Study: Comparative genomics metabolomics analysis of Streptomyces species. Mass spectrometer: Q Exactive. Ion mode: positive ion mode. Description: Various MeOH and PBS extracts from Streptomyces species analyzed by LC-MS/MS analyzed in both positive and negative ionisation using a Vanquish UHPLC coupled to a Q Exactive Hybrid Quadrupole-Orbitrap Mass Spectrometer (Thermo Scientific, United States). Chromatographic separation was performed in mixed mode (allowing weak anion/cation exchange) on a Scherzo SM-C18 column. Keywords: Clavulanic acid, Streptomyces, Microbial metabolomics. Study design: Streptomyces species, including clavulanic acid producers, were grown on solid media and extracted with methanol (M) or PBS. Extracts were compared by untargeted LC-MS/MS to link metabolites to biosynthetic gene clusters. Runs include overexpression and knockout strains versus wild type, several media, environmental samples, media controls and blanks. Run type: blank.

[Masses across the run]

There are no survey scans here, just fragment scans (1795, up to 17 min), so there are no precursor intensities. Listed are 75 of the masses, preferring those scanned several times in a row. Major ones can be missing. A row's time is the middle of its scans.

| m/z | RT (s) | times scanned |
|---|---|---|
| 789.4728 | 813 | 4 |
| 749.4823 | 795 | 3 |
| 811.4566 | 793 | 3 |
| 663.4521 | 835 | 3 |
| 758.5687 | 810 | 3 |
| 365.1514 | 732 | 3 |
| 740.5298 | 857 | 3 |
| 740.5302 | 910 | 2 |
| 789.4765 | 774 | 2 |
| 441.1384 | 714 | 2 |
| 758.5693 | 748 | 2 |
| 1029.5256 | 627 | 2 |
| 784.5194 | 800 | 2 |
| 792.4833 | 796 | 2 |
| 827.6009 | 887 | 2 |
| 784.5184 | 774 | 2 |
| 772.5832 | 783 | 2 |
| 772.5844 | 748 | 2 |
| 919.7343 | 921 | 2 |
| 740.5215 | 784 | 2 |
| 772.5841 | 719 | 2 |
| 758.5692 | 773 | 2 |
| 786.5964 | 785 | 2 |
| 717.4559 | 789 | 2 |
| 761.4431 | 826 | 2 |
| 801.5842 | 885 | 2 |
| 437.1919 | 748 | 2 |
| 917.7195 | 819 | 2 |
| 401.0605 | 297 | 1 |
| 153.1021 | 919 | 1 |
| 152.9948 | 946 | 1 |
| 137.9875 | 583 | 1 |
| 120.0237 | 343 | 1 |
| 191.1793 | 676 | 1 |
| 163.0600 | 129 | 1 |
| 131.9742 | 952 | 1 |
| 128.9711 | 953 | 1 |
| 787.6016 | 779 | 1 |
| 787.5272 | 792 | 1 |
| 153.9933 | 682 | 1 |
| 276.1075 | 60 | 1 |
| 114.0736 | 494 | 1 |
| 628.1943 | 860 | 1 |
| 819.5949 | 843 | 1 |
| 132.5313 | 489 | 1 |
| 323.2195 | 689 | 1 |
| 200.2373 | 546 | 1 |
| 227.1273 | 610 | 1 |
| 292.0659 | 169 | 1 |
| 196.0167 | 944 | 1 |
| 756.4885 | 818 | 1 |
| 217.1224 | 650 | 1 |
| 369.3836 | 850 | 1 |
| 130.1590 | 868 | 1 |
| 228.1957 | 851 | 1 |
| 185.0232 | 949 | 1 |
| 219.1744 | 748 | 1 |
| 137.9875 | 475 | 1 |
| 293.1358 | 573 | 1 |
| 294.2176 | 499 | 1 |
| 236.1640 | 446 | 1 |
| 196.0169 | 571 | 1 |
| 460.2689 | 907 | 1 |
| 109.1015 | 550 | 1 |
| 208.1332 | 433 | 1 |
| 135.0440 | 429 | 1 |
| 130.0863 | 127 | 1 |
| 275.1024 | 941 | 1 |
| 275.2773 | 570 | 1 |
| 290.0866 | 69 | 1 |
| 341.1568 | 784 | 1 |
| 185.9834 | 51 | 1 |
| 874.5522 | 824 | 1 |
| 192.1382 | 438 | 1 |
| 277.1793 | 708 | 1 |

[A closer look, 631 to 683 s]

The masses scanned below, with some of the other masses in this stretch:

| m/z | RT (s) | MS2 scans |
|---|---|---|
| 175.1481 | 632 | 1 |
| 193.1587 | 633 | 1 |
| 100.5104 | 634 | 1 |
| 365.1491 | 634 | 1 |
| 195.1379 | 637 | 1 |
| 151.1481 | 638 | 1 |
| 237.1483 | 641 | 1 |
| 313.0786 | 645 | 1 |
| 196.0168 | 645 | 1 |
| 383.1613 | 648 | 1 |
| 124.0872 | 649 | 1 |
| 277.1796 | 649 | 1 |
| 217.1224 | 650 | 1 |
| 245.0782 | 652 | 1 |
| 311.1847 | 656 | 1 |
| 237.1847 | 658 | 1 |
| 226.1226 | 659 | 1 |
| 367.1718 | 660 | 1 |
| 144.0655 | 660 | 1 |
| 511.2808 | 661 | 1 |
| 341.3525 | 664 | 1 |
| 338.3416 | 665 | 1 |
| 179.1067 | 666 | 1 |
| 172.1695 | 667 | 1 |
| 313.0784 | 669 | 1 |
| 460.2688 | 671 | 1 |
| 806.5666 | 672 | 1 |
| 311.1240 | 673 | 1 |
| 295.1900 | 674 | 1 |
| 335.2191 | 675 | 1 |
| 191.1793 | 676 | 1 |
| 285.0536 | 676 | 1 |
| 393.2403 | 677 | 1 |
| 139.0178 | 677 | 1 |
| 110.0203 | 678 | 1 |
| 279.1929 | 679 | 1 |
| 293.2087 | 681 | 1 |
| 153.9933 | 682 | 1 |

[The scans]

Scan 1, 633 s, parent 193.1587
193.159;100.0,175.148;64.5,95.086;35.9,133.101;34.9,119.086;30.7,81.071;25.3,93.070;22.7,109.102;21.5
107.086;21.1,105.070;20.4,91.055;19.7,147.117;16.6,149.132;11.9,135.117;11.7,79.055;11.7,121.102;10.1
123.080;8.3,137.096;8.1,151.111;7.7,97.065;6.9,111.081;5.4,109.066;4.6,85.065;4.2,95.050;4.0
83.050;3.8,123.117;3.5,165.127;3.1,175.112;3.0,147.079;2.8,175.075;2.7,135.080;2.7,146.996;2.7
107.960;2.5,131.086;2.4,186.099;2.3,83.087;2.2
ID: Level 3: related to the [M+H-2H2O]+ ion of 12-Hydroxy lauric acid, O=C(O)CCCCCCCCCCCO, with +C (+12.0000 Da). That gives C13H21O+. Treat the relationship as a lead only.

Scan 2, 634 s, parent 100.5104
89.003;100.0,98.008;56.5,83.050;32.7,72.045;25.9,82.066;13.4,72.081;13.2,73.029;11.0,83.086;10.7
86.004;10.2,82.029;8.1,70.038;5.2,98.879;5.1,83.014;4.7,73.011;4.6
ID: Unassigned.

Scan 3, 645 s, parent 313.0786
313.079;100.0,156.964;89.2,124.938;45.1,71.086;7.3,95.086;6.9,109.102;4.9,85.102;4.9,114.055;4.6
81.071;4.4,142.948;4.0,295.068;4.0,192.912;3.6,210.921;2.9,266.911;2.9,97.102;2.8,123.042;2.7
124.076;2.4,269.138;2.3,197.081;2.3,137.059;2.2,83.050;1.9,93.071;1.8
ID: By mass alone: 114.055 C5H8NO2+, 109.102 C8H13+, 95.086 C7H11+, 85.102 C6H13+, 71.086 C5H11+.

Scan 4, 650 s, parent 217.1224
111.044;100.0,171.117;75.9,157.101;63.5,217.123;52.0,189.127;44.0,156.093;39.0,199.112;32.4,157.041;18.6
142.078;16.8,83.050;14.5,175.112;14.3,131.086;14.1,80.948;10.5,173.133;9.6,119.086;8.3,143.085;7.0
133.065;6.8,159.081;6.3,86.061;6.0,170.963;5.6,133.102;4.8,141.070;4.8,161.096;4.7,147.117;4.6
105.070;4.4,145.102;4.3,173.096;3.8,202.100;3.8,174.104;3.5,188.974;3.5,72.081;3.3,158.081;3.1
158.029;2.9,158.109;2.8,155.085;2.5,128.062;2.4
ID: The ion is C14H17O2+. (p = 1.00)

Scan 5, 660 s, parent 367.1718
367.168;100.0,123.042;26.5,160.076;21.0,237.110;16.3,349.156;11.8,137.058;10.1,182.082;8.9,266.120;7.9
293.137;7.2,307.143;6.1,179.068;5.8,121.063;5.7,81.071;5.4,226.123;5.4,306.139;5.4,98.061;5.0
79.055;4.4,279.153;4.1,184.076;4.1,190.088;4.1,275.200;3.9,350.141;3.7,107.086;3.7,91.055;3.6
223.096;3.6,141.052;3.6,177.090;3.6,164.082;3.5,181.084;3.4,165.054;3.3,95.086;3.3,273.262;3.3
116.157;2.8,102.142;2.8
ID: By mass alone: 107.086 C8H11+, 98.061 C5H8NO+, 95.086 C7H11+, 81.071 C6H9+, 79.055 C6H7+.

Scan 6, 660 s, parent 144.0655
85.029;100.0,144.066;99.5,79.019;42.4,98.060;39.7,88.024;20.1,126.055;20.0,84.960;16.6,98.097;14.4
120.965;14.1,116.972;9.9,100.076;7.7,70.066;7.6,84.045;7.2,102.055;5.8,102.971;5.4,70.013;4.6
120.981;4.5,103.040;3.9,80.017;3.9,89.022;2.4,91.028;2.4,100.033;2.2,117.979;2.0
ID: The ion is C6H10NO3+. Another ion of the same compound would help confirm this. (p = 0.95)

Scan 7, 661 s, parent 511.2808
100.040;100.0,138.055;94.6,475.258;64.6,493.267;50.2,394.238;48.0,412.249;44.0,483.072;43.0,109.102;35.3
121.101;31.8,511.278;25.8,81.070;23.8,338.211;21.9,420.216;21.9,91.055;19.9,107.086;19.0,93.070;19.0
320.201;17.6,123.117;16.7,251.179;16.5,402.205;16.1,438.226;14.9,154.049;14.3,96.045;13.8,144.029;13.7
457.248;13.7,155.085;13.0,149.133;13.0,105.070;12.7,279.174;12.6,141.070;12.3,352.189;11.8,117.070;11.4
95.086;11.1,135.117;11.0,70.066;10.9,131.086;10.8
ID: Likely formula C29H38N2O6 ([M+H]+, ion C29H39N2O6+). (p = 0.91)

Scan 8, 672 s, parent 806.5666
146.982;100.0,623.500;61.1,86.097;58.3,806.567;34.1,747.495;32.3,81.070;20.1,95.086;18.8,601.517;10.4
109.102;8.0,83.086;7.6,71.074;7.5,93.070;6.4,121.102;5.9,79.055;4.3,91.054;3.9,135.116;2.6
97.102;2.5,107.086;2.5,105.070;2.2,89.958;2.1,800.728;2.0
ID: Losses from the precursor: C3H9N to 747.495. Likely formula C44H82NO8P ([M+Na]+, ion C44H82NNaO8P+). (p = 0.82) Likely class: Glycerophospholipids.

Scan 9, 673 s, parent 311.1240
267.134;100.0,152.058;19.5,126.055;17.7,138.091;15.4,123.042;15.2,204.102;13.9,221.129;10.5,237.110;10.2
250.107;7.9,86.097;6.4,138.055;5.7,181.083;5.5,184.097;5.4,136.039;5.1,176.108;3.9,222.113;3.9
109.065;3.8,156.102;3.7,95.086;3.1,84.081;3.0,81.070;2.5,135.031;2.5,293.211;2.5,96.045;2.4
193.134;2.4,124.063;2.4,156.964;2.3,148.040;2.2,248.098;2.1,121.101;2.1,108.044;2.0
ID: By mass alone: 126.055 C6H8NO2+, 86.097 C5H12N+.

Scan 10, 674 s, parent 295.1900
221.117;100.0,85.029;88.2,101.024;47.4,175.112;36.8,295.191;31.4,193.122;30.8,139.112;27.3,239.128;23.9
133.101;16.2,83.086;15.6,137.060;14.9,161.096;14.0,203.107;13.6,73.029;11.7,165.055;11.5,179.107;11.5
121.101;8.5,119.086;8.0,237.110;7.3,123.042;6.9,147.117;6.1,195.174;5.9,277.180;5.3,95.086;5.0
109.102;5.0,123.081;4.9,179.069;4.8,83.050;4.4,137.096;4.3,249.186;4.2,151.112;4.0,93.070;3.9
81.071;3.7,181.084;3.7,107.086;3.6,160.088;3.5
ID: Losses from the precursor: C4H8 to 239.128. Likely formula C17H26O4 ([M+H]+, ion C17H27O4+). (p = 0.86)

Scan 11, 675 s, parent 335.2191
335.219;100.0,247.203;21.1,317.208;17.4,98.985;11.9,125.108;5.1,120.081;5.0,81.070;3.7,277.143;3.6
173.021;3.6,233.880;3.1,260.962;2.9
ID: By mass alone: 125.108 C7H13N2+, 120.081 C8H10N+, 81.070 C6H9+. Possible markers: 120.081 (phenylalanine immonium).

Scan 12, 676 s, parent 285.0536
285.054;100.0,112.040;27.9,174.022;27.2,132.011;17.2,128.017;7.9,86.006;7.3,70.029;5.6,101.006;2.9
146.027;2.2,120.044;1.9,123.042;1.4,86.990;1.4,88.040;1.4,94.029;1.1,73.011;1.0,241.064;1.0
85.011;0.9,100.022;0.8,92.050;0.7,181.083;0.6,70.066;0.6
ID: By mass alone: 112.040 C5H6NO2+, 70.029 C3H4NO+. Candidate ion formulas, none certain: C11H13N2O5S+, score 0.80. The first would be C11H12N2O5S as [M+H]+.

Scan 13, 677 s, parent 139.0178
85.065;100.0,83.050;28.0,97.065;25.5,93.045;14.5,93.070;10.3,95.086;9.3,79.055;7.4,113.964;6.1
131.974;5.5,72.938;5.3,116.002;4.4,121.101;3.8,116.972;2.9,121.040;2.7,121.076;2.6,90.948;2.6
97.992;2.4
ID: Likely inorganic or metal-containing ion. This scan alone may not settle the call. (p = 0.78)

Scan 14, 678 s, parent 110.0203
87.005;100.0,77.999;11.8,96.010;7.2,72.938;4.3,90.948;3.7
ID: Likely inorganic or metal-containing ion. This scan alone may not settle the call. (p = 0.90)

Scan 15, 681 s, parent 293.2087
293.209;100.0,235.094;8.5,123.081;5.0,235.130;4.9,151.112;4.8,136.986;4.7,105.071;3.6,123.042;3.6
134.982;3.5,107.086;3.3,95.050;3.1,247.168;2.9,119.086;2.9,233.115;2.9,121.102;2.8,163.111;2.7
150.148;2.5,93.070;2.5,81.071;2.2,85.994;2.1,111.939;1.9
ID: Losses from the precursor: C2H6O to 247.168. By mass alone: 93.070 C7H9+, 81.071 C6H9+.

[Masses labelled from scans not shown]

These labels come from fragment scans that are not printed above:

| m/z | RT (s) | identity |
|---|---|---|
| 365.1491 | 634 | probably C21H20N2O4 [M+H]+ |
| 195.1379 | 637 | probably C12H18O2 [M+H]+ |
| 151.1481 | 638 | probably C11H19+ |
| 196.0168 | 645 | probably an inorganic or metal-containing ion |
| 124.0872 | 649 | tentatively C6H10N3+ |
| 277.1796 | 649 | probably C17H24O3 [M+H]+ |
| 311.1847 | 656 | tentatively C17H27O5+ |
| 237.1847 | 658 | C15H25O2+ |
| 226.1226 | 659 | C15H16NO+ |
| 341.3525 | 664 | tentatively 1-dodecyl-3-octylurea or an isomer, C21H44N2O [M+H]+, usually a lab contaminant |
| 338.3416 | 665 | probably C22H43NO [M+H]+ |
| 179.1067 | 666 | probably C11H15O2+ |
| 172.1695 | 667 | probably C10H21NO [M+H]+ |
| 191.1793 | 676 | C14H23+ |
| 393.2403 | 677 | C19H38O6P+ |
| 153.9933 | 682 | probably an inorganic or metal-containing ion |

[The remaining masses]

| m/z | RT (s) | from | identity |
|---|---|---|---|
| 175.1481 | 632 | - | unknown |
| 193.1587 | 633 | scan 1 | C13H21O+ |
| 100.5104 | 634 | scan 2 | unknown |
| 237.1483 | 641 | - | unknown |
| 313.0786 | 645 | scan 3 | unknown |
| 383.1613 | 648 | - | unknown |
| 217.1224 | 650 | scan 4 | C14H17O2+ |
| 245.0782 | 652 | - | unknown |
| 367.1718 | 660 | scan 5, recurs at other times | unknown (perhaps background, or a peak's tail) |
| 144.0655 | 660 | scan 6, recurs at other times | probably C6H10NO3+ (perhaps background, or a peak's tail) |
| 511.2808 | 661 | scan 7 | probably C29H38N2O6 [M+H]+ |
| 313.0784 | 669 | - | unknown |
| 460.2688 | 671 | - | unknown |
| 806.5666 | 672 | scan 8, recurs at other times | probably C44H82NO8P [M+Na]+ (perhaps background, or a peak's tail) |
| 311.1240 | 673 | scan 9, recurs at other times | unknown (perhaps background, or a peak's tail) |
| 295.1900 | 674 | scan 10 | probably C17H26O4 [M+H]+ |
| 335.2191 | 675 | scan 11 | unknown |
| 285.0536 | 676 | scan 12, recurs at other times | unknown (perhaps background, or a peak's tail) |
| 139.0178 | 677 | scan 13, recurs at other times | probably an inorganic or metal-containing ion (perhaps background, or a peak's tail) |
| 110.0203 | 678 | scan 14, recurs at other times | probably an inorganic or metal-containing ion (perhaps background, or a peak's tail) |
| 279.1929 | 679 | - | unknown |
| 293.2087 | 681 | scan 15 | unknown |